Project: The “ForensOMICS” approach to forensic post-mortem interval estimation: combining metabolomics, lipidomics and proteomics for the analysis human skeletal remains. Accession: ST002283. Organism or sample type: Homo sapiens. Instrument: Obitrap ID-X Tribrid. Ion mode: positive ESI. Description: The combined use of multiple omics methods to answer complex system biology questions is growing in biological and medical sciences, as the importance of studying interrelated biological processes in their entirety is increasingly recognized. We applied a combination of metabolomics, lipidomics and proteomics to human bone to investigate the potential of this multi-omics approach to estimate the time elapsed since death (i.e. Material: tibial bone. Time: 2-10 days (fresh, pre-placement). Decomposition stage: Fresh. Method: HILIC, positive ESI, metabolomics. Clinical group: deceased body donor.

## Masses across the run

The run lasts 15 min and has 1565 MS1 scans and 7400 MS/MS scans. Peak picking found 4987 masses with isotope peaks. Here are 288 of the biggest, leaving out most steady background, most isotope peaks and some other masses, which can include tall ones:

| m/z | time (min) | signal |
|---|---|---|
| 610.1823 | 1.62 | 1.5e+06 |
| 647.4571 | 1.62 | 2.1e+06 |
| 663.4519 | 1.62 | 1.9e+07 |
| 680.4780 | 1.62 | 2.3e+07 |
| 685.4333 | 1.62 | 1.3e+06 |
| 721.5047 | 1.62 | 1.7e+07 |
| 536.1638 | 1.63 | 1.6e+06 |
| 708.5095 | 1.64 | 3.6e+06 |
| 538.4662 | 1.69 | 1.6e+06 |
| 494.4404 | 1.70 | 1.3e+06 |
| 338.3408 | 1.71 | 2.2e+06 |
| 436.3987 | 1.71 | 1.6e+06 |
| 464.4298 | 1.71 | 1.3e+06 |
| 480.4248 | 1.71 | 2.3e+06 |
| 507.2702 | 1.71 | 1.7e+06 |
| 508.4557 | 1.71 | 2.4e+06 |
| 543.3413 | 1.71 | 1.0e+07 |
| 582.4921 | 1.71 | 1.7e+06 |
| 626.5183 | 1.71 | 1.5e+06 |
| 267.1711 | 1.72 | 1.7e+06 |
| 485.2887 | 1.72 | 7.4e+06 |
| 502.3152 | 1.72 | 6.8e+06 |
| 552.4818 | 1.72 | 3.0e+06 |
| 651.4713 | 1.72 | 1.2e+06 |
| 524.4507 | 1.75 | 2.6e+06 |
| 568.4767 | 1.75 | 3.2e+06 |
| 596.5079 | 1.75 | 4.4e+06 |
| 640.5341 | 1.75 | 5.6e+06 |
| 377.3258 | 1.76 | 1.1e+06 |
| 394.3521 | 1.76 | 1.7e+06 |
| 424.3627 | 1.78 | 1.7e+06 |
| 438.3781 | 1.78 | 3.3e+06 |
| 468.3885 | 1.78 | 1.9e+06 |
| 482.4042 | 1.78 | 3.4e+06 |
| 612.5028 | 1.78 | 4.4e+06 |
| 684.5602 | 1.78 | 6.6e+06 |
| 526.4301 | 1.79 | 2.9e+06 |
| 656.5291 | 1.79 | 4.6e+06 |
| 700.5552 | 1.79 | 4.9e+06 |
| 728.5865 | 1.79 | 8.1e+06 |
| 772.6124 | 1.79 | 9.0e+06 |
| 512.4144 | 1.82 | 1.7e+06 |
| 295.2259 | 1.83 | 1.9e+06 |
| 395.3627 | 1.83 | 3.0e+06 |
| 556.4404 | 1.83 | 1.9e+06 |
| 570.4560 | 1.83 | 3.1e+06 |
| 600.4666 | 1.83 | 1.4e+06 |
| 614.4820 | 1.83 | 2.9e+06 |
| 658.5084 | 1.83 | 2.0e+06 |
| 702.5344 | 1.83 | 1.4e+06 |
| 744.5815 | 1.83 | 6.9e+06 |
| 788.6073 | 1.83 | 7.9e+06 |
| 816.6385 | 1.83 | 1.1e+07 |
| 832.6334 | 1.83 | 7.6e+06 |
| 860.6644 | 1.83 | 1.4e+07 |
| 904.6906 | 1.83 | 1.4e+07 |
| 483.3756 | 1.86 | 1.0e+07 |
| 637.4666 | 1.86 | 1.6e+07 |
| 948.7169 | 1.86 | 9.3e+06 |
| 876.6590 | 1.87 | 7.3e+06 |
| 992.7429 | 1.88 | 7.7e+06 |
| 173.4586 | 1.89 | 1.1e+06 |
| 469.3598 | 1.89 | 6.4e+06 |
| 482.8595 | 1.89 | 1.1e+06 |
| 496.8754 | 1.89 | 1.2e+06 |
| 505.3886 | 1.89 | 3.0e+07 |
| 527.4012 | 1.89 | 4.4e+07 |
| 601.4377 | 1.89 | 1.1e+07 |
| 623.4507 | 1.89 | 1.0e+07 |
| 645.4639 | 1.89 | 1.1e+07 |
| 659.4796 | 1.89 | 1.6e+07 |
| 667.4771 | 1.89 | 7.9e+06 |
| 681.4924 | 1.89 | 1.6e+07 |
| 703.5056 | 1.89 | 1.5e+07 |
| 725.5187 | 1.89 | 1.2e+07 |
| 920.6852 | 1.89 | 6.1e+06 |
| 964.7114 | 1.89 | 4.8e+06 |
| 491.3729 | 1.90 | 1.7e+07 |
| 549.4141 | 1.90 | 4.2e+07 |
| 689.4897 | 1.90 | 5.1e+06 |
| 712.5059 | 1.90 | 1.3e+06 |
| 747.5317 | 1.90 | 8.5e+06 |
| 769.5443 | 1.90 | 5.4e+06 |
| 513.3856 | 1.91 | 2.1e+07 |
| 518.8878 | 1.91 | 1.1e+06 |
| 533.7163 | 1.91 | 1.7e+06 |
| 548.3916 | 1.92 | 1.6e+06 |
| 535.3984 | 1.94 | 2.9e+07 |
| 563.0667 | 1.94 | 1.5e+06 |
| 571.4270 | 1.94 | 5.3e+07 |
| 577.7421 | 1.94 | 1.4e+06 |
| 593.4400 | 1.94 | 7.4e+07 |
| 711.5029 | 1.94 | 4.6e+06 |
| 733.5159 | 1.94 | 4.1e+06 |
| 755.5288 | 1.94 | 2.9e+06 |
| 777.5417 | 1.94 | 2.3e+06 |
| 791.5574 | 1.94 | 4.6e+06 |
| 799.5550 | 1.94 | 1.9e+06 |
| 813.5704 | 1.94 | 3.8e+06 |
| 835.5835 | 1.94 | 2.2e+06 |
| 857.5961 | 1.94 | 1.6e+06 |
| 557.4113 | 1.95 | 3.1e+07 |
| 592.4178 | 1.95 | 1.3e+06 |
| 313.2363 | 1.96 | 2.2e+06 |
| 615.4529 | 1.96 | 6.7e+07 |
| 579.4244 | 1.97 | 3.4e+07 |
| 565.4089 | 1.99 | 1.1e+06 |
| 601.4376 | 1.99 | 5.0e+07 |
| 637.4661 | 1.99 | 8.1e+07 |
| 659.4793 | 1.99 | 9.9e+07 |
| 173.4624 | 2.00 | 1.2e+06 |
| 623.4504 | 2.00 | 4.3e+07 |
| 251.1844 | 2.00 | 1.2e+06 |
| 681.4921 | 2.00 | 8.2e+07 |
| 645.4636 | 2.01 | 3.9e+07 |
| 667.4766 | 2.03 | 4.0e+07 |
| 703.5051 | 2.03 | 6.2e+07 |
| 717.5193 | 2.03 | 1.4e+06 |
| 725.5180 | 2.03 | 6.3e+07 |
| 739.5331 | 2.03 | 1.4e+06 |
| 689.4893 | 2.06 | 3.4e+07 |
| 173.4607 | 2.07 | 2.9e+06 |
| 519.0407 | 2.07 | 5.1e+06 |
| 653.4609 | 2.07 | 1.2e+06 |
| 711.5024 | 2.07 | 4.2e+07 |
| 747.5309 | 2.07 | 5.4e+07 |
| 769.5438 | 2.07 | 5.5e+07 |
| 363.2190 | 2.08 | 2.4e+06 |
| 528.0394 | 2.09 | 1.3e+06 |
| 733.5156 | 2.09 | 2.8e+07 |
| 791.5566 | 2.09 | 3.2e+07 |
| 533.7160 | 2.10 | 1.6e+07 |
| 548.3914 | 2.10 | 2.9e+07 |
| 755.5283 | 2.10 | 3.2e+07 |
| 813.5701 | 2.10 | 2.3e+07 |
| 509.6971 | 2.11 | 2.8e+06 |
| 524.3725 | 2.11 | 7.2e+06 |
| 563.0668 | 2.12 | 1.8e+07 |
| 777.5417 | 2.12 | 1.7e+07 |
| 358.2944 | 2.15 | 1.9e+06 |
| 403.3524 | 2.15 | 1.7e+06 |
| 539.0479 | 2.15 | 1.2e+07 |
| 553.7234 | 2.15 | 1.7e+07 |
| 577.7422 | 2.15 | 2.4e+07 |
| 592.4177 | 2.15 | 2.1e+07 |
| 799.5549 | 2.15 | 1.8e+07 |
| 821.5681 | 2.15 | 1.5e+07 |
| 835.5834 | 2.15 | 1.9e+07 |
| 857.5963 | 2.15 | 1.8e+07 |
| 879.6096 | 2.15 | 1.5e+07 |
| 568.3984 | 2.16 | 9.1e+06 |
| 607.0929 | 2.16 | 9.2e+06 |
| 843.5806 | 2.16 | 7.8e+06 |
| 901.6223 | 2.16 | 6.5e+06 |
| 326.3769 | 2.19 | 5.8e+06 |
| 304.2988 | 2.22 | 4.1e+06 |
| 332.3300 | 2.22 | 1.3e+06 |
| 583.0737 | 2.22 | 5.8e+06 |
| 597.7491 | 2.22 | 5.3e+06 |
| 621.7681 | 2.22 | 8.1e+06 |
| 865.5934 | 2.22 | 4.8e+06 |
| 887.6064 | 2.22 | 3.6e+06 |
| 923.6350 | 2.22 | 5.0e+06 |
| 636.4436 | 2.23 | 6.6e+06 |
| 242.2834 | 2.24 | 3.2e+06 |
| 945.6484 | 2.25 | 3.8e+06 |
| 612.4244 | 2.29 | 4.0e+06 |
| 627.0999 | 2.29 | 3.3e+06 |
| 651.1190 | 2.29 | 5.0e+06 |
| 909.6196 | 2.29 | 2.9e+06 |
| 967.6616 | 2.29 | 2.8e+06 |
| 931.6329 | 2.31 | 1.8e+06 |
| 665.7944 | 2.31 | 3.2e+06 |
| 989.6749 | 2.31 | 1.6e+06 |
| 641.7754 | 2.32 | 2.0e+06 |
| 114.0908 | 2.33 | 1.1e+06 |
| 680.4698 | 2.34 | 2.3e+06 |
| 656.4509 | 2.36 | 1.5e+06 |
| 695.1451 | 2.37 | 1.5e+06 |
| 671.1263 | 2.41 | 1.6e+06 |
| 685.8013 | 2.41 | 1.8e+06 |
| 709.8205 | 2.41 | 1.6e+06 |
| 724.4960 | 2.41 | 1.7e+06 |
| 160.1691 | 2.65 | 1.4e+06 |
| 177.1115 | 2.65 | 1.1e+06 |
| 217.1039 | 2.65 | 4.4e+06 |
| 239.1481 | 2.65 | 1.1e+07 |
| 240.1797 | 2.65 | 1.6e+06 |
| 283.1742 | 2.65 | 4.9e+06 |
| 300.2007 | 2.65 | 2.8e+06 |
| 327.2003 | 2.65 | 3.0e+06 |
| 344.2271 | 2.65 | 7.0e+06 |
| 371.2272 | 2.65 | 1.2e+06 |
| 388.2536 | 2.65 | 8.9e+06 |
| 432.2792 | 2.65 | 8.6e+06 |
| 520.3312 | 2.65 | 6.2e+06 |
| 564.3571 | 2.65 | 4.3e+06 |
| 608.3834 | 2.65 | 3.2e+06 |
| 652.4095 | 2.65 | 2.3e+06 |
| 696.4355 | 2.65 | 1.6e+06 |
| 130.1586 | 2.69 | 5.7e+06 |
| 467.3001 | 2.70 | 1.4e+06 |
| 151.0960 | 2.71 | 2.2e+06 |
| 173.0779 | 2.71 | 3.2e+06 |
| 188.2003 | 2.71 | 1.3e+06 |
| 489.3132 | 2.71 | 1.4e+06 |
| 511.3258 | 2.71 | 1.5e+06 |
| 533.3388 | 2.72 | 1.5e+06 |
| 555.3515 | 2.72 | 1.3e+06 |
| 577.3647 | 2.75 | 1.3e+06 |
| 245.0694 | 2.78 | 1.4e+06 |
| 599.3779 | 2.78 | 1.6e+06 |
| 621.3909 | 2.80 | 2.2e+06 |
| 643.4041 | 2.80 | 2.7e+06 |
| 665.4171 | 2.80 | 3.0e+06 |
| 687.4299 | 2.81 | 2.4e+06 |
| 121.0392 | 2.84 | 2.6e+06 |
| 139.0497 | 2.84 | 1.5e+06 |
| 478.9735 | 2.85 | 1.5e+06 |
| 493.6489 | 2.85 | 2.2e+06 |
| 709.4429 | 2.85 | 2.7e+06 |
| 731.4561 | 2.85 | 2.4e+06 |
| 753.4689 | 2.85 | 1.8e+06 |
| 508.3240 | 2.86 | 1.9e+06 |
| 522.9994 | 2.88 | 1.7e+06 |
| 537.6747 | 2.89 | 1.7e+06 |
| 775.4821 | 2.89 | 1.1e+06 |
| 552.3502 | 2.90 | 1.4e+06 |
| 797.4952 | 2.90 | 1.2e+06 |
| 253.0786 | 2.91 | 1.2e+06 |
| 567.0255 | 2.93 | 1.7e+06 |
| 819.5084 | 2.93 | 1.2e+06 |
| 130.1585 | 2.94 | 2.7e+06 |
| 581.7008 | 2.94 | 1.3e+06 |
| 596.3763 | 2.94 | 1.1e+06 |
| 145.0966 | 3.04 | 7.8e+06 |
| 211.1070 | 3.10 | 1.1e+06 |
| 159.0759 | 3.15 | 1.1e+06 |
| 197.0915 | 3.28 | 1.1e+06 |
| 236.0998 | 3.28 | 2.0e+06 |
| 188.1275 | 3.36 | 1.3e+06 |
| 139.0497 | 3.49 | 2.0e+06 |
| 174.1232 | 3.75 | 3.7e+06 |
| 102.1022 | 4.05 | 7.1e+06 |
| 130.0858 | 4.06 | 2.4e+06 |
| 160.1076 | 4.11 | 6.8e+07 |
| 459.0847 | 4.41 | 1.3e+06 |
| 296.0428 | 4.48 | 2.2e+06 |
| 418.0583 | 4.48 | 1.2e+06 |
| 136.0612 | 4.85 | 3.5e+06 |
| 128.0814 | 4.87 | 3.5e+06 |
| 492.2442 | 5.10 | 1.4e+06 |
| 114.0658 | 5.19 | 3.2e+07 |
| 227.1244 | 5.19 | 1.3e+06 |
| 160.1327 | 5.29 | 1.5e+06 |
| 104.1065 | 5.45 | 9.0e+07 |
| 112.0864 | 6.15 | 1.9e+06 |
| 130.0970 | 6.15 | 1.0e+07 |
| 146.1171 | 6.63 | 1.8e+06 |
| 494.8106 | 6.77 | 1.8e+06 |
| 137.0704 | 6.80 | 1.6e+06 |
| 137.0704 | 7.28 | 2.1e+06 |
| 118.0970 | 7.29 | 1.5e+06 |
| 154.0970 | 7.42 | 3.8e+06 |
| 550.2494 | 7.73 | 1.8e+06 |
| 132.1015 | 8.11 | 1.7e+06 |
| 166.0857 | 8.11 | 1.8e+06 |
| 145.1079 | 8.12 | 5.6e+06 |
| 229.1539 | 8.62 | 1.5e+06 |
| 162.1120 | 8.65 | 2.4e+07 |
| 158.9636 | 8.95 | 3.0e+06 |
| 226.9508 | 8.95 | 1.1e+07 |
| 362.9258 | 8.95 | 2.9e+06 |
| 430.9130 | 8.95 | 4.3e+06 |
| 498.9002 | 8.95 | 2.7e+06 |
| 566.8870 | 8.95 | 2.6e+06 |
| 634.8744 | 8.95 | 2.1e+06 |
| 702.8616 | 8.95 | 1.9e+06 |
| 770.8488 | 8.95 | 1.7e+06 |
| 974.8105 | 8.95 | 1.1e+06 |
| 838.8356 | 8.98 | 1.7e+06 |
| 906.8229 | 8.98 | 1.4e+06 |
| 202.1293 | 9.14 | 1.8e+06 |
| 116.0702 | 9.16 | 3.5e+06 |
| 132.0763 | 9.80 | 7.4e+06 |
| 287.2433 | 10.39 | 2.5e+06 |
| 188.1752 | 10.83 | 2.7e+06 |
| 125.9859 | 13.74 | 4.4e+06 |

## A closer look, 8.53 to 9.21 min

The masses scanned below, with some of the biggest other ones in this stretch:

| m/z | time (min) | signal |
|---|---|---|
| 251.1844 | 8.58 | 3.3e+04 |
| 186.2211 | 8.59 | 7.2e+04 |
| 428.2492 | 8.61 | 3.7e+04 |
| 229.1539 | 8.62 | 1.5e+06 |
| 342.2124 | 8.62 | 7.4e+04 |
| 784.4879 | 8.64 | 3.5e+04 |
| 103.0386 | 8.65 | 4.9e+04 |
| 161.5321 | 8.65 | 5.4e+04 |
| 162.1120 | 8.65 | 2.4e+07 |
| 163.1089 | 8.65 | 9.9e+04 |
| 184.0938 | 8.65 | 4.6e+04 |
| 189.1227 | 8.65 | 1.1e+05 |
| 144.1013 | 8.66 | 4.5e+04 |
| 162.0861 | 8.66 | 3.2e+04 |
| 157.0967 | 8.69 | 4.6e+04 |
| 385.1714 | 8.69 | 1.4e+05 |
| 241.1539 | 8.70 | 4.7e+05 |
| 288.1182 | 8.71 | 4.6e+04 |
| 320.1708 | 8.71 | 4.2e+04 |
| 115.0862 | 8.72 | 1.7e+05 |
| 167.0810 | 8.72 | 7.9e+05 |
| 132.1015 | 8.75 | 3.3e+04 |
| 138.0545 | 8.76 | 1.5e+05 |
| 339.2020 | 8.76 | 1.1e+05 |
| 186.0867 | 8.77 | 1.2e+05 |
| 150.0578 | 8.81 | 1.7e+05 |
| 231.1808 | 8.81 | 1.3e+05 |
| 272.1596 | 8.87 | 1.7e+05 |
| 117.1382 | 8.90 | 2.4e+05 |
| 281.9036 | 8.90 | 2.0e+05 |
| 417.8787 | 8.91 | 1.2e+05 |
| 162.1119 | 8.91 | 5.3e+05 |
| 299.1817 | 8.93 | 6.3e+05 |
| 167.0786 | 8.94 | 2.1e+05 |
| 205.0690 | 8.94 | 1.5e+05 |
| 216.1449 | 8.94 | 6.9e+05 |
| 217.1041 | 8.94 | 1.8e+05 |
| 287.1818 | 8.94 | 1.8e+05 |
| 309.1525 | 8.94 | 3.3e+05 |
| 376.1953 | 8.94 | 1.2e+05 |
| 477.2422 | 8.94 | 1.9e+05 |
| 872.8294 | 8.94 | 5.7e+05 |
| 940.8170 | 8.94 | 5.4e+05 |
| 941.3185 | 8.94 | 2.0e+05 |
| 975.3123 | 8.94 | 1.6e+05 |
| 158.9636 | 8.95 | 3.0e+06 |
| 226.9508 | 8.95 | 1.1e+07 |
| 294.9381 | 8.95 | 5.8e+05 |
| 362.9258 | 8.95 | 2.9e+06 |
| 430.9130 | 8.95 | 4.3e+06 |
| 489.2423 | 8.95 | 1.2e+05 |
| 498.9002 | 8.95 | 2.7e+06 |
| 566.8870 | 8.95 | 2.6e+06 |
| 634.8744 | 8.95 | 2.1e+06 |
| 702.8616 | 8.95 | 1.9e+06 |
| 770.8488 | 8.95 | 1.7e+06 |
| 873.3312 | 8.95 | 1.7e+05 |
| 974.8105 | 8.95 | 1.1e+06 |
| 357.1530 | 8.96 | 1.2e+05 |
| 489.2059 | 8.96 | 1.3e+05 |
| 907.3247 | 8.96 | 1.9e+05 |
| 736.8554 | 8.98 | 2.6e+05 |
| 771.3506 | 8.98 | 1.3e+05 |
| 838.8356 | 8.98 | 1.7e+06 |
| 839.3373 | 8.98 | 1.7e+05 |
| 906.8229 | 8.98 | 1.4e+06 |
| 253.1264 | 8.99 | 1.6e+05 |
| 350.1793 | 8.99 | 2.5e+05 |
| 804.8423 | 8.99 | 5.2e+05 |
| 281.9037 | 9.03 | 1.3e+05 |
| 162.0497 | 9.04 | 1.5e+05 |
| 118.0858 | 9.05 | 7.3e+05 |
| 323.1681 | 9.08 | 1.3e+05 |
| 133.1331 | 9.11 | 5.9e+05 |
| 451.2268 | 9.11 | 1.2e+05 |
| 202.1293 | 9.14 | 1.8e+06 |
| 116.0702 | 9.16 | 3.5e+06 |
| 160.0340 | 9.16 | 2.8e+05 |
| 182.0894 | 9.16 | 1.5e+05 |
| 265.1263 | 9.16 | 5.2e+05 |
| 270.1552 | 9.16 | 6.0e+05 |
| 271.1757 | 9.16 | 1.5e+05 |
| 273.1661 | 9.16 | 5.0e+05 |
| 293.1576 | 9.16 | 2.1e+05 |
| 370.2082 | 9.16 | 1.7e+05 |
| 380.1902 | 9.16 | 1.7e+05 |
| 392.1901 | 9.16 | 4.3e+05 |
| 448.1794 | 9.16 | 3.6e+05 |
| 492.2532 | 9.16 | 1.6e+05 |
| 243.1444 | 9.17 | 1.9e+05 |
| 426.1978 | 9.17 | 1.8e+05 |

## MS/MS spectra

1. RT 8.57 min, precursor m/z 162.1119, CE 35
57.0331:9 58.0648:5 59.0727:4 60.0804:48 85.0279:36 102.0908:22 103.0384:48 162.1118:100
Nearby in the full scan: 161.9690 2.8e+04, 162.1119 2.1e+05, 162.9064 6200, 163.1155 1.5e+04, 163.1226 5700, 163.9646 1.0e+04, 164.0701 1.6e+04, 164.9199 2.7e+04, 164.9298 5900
The ion is C7H16NO3+. Likely class: Organonitrogen compounds.
Peak assignments:
m/z 57.0331 C3H5O+
m/z 58.0648 C3H8N+
m/z 60.0804 C3H10N+
m/z 85.0279 C4H5O2+
m/z 102.0908 C5H12NO+
m/z 103.0384 C4H7O3+
m/z 162.1118 C7H16NO3+ (precursor)

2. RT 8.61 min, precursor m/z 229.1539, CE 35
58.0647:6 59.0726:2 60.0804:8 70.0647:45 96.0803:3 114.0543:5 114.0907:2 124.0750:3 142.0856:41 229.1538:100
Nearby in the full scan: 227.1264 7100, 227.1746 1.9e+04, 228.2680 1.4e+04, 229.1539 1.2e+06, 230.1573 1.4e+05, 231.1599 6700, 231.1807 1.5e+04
Tentatively Tmap, CC(C(=O)N1CCCC1C(=O)[O-])[N+](C)(C)C (C11H21N2O3, [M]+). Likely class: Carboxylic acids and derivatives.
Chance of each structure for C11H20N2O3 [M]+:
Tmap, CC(C(=O)N1CCCC1C(=O)[O-])[N+](C)(C)C: 70%
other: 30%
Peak assignments:
m/z 58.0647 C3H8N+
m/z 60.0804 C3H10N+
m/z 70.0647 C4H8N+
m/z 96.0803 C6H10N+
m/z 114.0543 C5H8NO2+
m/z 114.0907 C6H12NO+
m/z 124.0750 C7H10NO+
m/z 142.0856 C7H12NO2+
m/z 229.1538 C11H21N2O3+ (precursor)

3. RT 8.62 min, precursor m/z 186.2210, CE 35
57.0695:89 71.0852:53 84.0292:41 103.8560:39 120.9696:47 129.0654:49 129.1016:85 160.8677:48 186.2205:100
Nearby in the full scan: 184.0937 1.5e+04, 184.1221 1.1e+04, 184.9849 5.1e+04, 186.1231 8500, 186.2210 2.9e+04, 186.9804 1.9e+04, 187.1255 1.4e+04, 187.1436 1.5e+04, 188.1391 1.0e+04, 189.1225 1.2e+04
The ion is C12H28N+. Much of the strong signal is not assigned to this ion.

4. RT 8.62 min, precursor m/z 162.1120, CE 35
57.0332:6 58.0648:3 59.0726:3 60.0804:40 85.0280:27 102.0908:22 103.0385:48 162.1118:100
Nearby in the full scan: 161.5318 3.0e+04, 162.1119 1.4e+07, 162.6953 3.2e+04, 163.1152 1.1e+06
The ion is C7H16NO3+. Likely class: Organonitrogen compounds.
Peak assignments:
m/z 57.0332 C3H5O+
m/z 58.0648 C3H8N+
m/z 60.0804 C3H10N+
m/z 85.0280 C4H5O2+
m/z 102.0908 C5H12NO+
m/z 103.0385 C4H7O3+
m/z 162.1118 C7H16NO3+ (precursor)

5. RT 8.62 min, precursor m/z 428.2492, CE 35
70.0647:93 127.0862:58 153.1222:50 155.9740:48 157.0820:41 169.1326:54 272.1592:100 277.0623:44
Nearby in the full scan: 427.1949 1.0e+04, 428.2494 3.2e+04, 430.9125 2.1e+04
Ion formula probably C19H34N5O6+.
Chance of each structure for C19H33N5O6 [M+H]+:
CC(C)C(N)C(=O)N1CCCC1C(=O)NCC(=O)NC(C(=O)NCC(=O)O)C(C)C: 27%
CC(C)C(NC(=O)CNC(=O)C1CCCN1C(=O)C(NC(=O)CN)C(C)C)C(=O)O: 10%
CC(C)C(NC(=O)CN)C(=O)NC(C(=O)N1CCCC1C(=O)NCC(=O)O)C(C)C: 5%
other: 58%
Peak assignments:
m/z 70.0647 C4H8N+
m/z 127.0862 C6H11N2O+
m/z 169.1326 C9H17N2O+
m/z 272.1592 C12H22N3O4+

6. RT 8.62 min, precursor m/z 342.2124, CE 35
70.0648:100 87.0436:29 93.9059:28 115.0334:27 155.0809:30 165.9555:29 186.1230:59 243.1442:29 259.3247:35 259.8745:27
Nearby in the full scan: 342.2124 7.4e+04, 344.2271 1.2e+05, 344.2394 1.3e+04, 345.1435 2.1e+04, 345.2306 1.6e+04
Likely formula C15H27N5O4 ([M+H]+, ion C15H28N5O4+). This scan alone may not settle the call.
Peak assignments:
m/z 70.0648 C4H8N+
m/z 87.0436 C4H7O2+
m/z 155.0809 C7H11N2O2+
m/z 186.1230 C8H16N3O2+
m/z 243.1442 C10H19N4O3+

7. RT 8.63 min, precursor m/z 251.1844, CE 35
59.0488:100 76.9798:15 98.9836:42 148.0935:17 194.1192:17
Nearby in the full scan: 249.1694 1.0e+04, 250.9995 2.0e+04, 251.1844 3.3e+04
Ion formula probably C12H27O5+.
Chance of each structure for C12H26O5 [M+H]+:
Tetrapropylene glycol, CC(O)COC(C)COC(C)COC(C)CO: 40%
other: 60%
Peak assignments:
m/z 59.0488 C3H7O+

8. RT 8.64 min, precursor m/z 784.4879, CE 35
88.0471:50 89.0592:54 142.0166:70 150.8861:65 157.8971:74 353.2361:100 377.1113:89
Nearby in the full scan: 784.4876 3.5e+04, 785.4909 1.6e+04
Ion formula probably C34H74NO18+. This scan alone may not settle the call. Much of the strong signal is not assigned to this ion.

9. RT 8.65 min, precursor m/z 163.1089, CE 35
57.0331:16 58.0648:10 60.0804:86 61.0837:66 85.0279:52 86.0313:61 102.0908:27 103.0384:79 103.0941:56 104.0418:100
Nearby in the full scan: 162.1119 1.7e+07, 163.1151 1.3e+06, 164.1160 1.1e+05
No confident match or formula. The spectrum may be mixed.

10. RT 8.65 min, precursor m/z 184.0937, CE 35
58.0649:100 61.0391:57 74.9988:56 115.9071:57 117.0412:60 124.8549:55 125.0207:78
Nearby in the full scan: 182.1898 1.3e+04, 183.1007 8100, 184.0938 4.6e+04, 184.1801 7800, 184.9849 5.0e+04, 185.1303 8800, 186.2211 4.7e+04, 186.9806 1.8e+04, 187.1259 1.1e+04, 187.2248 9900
Ion formula probably C7H15NNaO3+. This scan alone may not settle the call.

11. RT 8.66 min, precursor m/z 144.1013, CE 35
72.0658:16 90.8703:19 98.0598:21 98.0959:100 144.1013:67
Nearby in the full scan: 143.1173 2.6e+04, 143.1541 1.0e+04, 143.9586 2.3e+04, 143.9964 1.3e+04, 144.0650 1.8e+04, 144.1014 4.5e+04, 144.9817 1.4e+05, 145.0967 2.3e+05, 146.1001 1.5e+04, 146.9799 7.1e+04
The ion is C7H14NO2+. Likely class: Carboxylic acids and derivatives.
Peak assignments:
m/z 98.0598 C5H8NO+
m/z 98.0959 C6H12N+
m/z 144.1013 C7H14NO2+ (precursor)

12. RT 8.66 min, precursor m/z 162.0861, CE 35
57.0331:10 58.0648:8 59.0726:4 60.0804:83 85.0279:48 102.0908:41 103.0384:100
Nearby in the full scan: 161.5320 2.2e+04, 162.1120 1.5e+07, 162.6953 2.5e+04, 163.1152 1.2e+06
Unknown. The spectrum may be mixed.

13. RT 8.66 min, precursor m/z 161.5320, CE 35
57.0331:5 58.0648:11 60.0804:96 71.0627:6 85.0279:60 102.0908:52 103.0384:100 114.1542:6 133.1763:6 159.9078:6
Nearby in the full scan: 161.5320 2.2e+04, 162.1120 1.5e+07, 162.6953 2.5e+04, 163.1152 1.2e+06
No confident match or formula. The spectrum may be mixed.

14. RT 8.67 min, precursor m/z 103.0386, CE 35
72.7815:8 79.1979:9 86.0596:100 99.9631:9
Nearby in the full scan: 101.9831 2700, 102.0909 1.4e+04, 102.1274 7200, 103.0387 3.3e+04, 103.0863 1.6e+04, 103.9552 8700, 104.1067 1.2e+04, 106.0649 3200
Comes out with scan 1, which has this ion among its fragments, so it may be a piece broken off in the ion source. Going by this scan only: The ion is C4H7O3+. This scan alone may not settle the call. Much of the strong signal is not assigned to this ion.

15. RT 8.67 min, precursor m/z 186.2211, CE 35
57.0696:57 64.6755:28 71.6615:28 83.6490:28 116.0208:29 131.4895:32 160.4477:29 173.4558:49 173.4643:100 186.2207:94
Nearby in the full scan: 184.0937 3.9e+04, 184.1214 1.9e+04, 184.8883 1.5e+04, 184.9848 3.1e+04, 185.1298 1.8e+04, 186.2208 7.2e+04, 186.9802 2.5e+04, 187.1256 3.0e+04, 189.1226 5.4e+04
The ion is C12H28N+. This scan alone may not settle the call. Much of the strong signal is not assigned to this ion.

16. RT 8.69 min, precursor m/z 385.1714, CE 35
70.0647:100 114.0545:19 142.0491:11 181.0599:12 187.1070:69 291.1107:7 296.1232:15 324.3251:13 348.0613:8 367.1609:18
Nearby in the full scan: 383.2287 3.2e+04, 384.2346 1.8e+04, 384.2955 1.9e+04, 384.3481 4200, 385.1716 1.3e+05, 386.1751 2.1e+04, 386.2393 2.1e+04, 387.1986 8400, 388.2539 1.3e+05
Precursor loses H2O to 367.1609.

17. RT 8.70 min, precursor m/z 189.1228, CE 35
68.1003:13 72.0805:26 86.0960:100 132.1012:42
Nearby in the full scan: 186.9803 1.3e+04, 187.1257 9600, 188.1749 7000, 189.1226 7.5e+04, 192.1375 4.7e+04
Likely formula C8H16N2O3 ([M+H]+, ion C8H17N2O3+). Likely class: Carboxylic acids and derivatives.
Chance of each structure for C8H16N2O3 [M+H]+:
Gly-Leu, CC(C)CC(NC(=O)CN)C(=O)O: 22%
Gly-Ile, CCC(C)C(NC(=O)CN)C(=O)O: 6%
H-Gly-NLE-OH, CCCCC(NC(=O)CN)C(=O)O: 3%
other: 69%
Peak assignments:
m/z 72.0805 C4H10N+
m/z 86.0960 C5H12N+
m/z 132.1012 C6H14NO2+

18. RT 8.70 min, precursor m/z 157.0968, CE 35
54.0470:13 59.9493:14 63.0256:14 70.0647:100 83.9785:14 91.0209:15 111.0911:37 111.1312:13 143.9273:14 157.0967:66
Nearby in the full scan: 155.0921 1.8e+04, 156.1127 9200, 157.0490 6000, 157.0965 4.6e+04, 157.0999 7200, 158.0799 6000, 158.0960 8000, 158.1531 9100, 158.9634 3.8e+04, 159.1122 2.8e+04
Likely formula C7H12N2O2 ([M+H]+, ion C7H13N2O2+).
Chance of each structure for C7H12N2O2 [M+H]+:
4-Homoectoine, CC1=NCCCC(C(=O)O)N1: 49%
2,5-dimethyl-1,4,5,6-tetrahydropyrimidine-6-carboxylic acid, CC1=NCC(C)C(C(=O)O)N1: 4%
other: 47%
Peak assignments:
m/z 70.0647 C4H8N+
m/z 111.0911 C6H11N2+
m/z 157.0967 C7H13N2O2+ (precursor)

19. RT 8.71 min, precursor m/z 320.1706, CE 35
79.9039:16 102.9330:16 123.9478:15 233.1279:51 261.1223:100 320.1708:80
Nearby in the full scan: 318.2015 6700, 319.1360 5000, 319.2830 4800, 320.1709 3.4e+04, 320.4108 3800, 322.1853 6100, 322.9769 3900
Likely formula C15H21N5O3 ([M+H]+, ion C15H22N5O3+). This scan alone may not settle the call.
Chance of each structure for C15H21N5O3 [M+H]+:
N=C(N)NCCCC1NC(=O)C(Cc2ccc(O)cc2)NC1=O: 43%
other: 57%
Peak assignments:
m/z 233.1279 C13H17N2O2+
m/z 261.1223 C14H17N2O3+
m/z 320.1708 C15H22N5O3+ (precursor)

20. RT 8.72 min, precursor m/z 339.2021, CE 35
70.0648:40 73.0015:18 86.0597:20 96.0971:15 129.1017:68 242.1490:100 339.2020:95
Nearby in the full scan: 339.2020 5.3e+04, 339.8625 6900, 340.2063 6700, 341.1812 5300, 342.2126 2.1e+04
Likely formula C16H26N4O4 ([M+H]+, ion C16H27N4O4+). Likely class: Carboxylic acids and derivatives.
Peak assignments:
m/z 70.0648 C4H8N+
m/z 86.0597 C4H8NO+
m/z 129.1017 C6H13N2O+
m/z 242.1490 C11H20N3O3+
m/z 339.2020 C16H27N4O4+ (precursor)

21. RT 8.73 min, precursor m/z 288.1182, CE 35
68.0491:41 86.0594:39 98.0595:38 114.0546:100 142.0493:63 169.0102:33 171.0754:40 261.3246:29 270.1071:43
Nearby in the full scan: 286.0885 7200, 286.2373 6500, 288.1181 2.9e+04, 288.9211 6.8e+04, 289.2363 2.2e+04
Likely formula C11H17N3O6 ([M+H]+, ion C11H18N3O6+). Likely class: Carboxylic acids and derivatives.
Peak assignments:
m/z 68.0491 C4H6N+
m/z 86.0594 C4H8NO+
m/z 98.0595 C5H8NO+
m/z 114.0546 C5H8NO2+
m/z 142.0493 C6H8NO3+
m/z 169.0102 C5H3N3O4+•
m/z 171.0754 C7H11N2O3+
m/z 270.1071 C11H16N3O5+

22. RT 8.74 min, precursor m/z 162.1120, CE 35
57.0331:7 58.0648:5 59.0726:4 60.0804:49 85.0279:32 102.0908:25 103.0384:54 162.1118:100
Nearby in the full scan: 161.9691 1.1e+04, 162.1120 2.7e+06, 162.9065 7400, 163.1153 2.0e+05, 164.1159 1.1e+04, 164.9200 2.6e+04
The ion is C7H16NO3+. Likely class: Organonitrogen compounds.
Peak assignments:
m/z 57.0331 C3H5O+
m/z 58.0648 C3H8N+
m/z 60.0804 C3H10N+
m/z 85.0279 C4H5O2+
m/z 102.0908 C5H12NO+
m/z 103.0384 C4H7O3+
m/z 162.1118 C7H16NO3+ (precursor)

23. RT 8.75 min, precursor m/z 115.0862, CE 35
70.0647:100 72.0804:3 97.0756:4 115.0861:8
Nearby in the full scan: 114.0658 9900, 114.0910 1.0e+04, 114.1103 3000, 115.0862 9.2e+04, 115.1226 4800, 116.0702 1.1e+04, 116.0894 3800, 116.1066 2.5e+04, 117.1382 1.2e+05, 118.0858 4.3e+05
The ion is C5H11N2O+. Likely class: Carboxylic acids and derivatives.
Chance of each structure:
3-aminopiperidin-2-one, NC1CCCNC1=O as [M+H]+: 34%
Ornithine, NCCCC(N)C(=O)O as [M+H-H2O]+: 28%
prolinamide, NC(=O)C1CCCN1 as [M+H]+: 7%
other: 31%
Peak assignments:
m/z 70.0647 C4H8N+
m/z 115.0861 C5H11N2O+ (precursor)

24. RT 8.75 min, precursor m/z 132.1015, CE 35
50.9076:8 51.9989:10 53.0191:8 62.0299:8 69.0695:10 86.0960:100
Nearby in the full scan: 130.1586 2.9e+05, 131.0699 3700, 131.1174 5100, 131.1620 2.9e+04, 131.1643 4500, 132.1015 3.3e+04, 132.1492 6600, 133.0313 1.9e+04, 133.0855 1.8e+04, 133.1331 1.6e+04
Likely formula C6H13NO2 ([M+H]+, ion C6H14NO2+). Likely class: Carboxylic acids and derivatives.
Chance of each structure for C6H13NO2 [M+H]+:
Leucine, CC(C)CC(N)C(=O)O: 19%
Isoleucine, CCC(C)C(N)C(=O)O: 11%
Norleucine, CCCCC(N)C(=O)O: 8%
other: 62%
Peak assignments:
m/z 69.0695 C5H9+
m/z 86.0960 C5H12N+

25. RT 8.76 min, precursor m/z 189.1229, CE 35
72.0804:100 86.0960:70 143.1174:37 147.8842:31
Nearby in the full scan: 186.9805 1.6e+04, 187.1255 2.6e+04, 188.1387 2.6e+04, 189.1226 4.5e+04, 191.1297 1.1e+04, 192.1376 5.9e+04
Likely formula C8H16N2O3 ([M+H]+, ion C8H17N2O3+). Likely class: Carboxylic acids and derivatives.
Peak assignments:
m/z 72.0804 C4H10N+
m/z 86.0960 C5H12N+
m/z 143.1174 C7H15N2O+

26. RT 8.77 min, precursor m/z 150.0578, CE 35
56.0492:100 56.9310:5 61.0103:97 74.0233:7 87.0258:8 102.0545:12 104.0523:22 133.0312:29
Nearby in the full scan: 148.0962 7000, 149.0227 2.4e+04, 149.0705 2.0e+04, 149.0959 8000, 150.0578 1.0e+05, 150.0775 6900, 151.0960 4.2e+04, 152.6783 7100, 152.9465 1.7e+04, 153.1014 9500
[M+H]+, C5H11NO2S, CSCCC(N)C(=O)O, Methionine [level 2]. (Organic acids and derivatives / Carboxylic acids and derivatives).
Peak assignments:
m/z 56.0492 C3H6N+
m/z 61.0103 C2H5S+
m/z 74.0233 C2H4NO2+
m/z 87.0258 C4H7S+
m/z 102.0545 C4H8NO2+
m/z 104.0523 C4H10NS+
m/z 133.0312 C5H9O2S+

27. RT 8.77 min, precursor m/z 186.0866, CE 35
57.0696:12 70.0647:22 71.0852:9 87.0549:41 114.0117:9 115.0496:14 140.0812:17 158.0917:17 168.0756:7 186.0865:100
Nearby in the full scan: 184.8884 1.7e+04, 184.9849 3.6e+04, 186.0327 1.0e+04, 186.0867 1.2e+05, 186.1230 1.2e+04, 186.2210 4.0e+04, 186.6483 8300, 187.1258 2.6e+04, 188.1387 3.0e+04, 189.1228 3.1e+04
Ion formula probably C7H12N3O3+.
Peak assignments:
m/z 57.0696 C4H9+
m/z 70.0647 C4H8N+
m/z 71.0852 C5H11+
m/z 87.0549 C3H7N2O+
m/z 115.0496 C4H7N2O2+
m/z 140.0812 C6H10N3O+
m/z 158.0917 C6H12N3O2+
m/z 168.0756 C7H10N3O2+
m/z 186.0865 C7H12N3O3+ (precursor)

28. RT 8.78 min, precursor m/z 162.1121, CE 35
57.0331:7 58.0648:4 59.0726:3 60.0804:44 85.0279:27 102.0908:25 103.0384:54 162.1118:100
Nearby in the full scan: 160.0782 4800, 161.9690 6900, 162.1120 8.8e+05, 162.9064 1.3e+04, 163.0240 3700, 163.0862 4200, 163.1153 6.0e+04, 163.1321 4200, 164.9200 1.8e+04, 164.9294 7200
The ion is C7H16NO3+. Likely class: Organonitrogen compounds.
Peak assignments:
m/z 57.0331 C3H5O+
m/z 58.0648 C3H8N+
m/z 60.0804 C3H10N+
m/z 85.0279 C4H5O2+
m/z 102.0908 C5H12NO+
m/z 103.0384 C4H7O3+
m/z 162.1118 C7H16NO3+ (precursor)

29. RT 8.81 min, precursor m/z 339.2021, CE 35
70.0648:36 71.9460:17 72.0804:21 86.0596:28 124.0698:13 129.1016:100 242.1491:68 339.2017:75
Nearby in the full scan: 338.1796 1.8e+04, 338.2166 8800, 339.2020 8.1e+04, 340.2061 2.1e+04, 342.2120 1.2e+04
Likely formula C16H26N4O4 ([M+H]+, ion C16H27N4O4+). Likely class: Carboxylic acids and derivatives.
Peak assignments:
m/z 70.0648 C4H8N+
m/z 72.0804 C4H10N+
m/z 86.0596 C4H8NO+
m/z 129.1016 C6H13N2O+
m/z 242.1491 C11H20N3O3+
m/z 339.2017 C16H27N4O4+ (precursor)

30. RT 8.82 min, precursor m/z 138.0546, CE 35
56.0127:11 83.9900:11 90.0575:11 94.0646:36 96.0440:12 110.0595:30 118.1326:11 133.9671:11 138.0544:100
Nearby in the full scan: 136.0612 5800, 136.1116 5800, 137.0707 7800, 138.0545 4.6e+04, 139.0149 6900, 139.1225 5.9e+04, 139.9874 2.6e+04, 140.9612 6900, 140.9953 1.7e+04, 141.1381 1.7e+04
The ion is C7H8NO2+.
Peak assignments:
m/z 56.0127 C2H2NO+
m/z 94.0646 C6H8N+
m/z 96.0440 C5H6NO+
m/z 110.0595 C6H8NO+
m/z 138.0544 C7H8NO2+ (precursor)

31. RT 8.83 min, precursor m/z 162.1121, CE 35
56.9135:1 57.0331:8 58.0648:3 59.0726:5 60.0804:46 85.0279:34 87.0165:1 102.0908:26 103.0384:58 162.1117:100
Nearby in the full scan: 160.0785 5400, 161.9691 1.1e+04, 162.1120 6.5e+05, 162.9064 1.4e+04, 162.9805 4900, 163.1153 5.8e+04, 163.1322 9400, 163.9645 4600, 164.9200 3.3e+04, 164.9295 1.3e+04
The ion is C7H16NO3+. Likely class: Organonitrogen compounds.
Peak assignments:
m/z 57.0331 C3H5O+
m/z 58.0648 C3H8N+
m/z 60.0804 C3H10N+
m/z 85.0279 C4H5O2+
m/z 102.0908 C5H12NO+
m/z 103.0384 C4H7O3+
m/z 162.1117 C7H16NO3+ (precursor)

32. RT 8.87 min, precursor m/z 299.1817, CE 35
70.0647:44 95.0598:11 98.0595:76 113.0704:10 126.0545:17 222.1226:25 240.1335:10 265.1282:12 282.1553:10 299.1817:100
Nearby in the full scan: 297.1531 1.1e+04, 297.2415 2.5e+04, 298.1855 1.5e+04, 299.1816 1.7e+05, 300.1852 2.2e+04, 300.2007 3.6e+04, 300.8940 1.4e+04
Likely formula C12H22N6O3 ([M+H]+, ion C12H23N6O3+). Likely class: Carboxylic acids and derivatives.
Chance of each structure for C12H22N6O3 [M+H]+:
NC(=O)C(CCCN=C(N)N)NC(=O)CN1CCCC1=O (in silico): 9%
NC(=O)C(CCCN=C(N)N)NC(=O)C1CCCN1C=O (in silico): 5%
other: 86%
Peak assignments:
m/z 70.0647 C4H8N+
m/z 95.0598 C5H7N2+
m/z 98.0595 C5H8NO+
m/z 113.0704 C5H9N2O+
m/z 126.0545 C6H8NO2+
m/z 222.1226 C11H16N3O2+
m/z 240.1335 C11H18N3O3+
m/z 282.1553 C12H20N5O3+
m/z 299.1817 C12H23N6O3+ (precursor)

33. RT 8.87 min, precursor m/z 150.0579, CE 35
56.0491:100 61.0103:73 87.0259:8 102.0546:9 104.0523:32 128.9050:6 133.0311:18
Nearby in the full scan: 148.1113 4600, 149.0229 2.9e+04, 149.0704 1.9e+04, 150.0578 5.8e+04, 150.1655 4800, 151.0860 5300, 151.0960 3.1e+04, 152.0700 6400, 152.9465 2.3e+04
Putatively Methionine (C5H11NO2S, [M+H]+): CSCCC(N)C(=O)O. (Organic acids and derivatives > Carboxylic acids and derivatives).
Peak assignments:
m/z 56.0491 C3H6N+
m/z 61.0103 C2H5S+
m/z 102.0546 C4H8NO2+
m/z 104.0523 C4H10NS+
m/z 133.0311 C5H9O2S+

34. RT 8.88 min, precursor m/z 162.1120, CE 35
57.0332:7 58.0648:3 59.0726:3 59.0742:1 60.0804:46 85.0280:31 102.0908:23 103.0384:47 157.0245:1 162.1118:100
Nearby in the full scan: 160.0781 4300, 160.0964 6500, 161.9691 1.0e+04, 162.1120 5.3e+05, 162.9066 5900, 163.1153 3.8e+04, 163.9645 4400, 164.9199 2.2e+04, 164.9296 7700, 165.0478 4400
The ion is C7H16NO3+. Likely class: Organonitrogen compounds.
Peak assignments:
m/z 57.0332 C3H5O+
m/z 58.0648 C3H8N+
m/z 60.0804 C3H10N+
m/z 85.0280 C4H5O2+
m/z 102.0908 C5H12NO+
m/z 103.0384 C4H7O3+
m/z 162.1118 C7H16NO3+ (precursor)

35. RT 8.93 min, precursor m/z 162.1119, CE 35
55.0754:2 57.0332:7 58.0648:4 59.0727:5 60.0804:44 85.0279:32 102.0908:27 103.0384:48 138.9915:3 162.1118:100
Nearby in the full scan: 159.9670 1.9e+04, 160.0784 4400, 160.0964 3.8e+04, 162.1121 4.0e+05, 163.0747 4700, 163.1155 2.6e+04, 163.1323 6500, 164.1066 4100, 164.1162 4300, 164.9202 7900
The ion is C7H16NO3+. Likely class: Organonitrogen compounds.
Peak assignments:
m/z 57.0332 C3H5O+
m/z 58.0648 C3H8N+
m/z 60.0804 C3H10N+
m/z 85.0279 C4H5O2+
m/z 102.0908 C5H12NO+
m/z 103.0384 C4H7O3+
m/z 162.1118 C7H16NO3+ (precursor)

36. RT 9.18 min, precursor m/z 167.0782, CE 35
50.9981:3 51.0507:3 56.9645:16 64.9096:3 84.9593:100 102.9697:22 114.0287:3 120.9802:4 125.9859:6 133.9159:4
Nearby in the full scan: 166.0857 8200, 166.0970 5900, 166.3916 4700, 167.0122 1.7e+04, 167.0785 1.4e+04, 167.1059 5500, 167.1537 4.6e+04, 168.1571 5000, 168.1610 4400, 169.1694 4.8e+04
Likely inorganic or metal-containing ion. The spectrum may be mixed.

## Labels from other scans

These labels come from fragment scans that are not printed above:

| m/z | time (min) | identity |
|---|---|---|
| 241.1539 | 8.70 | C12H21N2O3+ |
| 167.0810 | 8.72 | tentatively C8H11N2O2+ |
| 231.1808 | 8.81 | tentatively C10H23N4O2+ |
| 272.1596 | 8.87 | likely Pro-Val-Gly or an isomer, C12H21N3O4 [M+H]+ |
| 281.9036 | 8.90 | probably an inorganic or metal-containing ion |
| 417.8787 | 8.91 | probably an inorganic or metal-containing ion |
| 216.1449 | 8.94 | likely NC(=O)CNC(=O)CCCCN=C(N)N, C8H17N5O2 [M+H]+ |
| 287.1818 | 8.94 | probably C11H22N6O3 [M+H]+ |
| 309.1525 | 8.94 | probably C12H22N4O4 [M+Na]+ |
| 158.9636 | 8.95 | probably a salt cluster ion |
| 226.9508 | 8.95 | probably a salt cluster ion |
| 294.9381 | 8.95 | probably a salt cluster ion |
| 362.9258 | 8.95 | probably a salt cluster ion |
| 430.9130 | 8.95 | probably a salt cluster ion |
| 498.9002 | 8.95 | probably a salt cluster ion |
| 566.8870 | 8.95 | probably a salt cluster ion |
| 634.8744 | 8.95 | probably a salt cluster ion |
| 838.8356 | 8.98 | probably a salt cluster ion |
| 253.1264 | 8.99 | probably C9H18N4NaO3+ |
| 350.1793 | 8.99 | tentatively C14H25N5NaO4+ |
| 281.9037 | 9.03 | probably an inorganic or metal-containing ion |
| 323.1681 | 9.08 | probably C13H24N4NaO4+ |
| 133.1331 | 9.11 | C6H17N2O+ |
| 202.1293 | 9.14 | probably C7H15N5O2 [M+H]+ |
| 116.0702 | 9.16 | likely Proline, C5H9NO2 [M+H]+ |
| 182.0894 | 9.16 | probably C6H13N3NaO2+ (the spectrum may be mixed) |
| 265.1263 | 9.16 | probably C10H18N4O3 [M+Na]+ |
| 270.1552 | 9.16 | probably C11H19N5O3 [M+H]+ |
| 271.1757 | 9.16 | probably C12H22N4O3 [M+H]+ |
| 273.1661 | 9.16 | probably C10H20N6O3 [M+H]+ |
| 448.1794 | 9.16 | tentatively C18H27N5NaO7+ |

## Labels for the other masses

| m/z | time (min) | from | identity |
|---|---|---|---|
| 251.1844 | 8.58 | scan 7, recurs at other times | tentatively C12H27O5+ (perhaps background, or a peak's tail) |
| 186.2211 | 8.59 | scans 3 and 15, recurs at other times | probably C12H28N+ (the spectrum may be mixed) (perhaps background, or a peak's tail) |
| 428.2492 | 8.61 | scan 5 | tentatively C19H34N5O6+ |
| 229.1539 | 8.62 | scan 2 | tentatively Tmap, C11H21N2O3 [M]+ |
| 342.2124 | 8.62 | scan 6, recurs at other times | probably C15H27N5O4 [M+H]+ (perhaps background, or a peak's tail) |
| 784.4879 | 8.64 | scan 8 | tentatively C34H74NO18+ (the spectrum may be mixed) |
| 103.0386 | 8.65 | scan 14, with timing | C4H7O3+, probably an in-source fragment of the molecule that gives 162.1120 (C7H16NO3+) |
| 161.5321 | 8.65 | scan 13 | unassigned |
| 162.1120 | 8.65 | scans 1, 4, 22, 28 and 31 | C7H16NO3+ |
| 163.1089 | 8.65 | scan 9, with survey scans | probably an isotope peak of 162.1120 |
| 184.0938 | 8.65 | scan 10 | tentatively C7H15NNaO3+ |
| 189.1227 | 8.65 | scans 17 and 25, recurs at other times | probably C8H16N2O3 [M+H]+ (perhaps background, or a peak's tail) |
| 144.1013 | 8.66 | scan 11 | C7H14NO2+ |
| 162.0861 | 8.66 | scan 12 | unassigned |
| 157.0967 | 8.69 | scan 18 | probably C7H12N2O2 [M+H]+ |
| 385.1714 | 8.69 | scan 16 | unassigned |
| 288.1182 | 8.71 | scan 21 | probably C11H17N3O6 [M+H]+ |
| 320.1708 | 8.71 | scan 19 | probably C15H21N5O3 [M+H]+ |
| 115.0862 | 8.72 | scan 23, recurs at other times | C5H11N2O+ (perhaps background, or a peak's tail) |
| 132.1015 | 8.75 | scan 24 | probably C6H13NO2 [M+H]+ |
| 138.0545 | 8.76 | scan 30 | C7H8NO2+ |
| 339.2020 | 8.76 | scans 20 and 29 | probably C16H26N4O4 [M+H]+ |
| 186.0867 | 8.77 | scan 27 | tentatively C7H12N3O3+ |
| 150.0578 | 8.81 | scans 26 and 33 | putatively Methionine, C5H11NO2S [M+H]+ |
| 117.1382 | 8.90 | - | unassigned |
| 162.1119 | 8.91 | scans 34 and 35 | C7H16NO3+ |
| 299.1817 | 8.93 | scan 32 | probably C12H22N6O3 [M+H]+ |
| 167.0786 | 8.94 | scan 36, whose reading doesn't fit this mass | unassigned |
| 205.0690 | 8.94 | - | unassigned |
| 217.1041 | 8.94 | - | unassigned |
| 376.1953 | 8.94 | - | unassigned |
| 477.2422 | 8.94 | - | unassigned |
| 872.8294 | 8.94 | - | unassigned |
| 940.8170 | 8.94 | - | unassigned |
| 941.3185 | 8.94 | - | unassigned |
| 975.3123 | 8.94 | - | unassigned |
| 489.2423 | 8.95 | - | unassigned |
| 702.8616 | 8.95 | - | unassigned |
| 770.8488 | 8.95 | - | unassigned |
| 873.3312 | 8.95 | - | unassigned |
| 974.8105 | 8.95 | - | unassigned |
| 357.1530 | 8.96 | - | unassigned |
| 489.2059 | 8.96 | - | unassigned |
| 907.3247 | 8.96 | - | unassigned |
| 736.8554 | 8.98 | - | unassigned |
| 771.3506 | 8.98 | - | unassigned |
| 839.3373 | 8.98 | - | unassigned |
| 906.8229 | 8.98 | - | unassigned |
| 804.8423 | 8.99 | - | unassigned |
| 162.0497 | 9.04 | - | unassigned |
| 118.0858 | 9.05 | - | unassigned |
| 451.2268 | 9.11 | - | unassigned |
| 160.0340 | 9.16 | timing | probably [M+2Na-H]+ of the molecule that gives 116.0702 (likely Proline) |
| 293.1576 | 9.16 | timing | probably [M+Na]+ of the molecule that gives 271.1757 (C12H22N4O3) |
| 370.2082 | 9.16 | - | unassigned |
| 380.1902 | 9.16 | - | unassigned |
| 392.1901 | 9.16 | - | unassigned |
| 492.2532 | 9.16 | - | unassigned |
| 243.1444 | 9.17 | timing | probably [M+H]+ of the molecule that gives 265.1263 (C10H18N4O3) |
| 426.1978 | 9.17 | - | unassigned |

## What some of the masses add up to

- At 9.16 min, 2 masses probably come from one molecule, likely Proline (C5H9NO2): 116.0702 [M+H]+ and 160.0340 [M+2Na-H]+.
- At 9.16 min, 2 masses probably come from one molecule, C10H18N4O3: 265.1263 [M+Na]+ and 243.1444 [M+H]+.
- At 9.16 min, 2 masses probably come from one molecule, C12H22N4O3: 271.1757 [M+H]+ and 293.1576 [M+Na]+.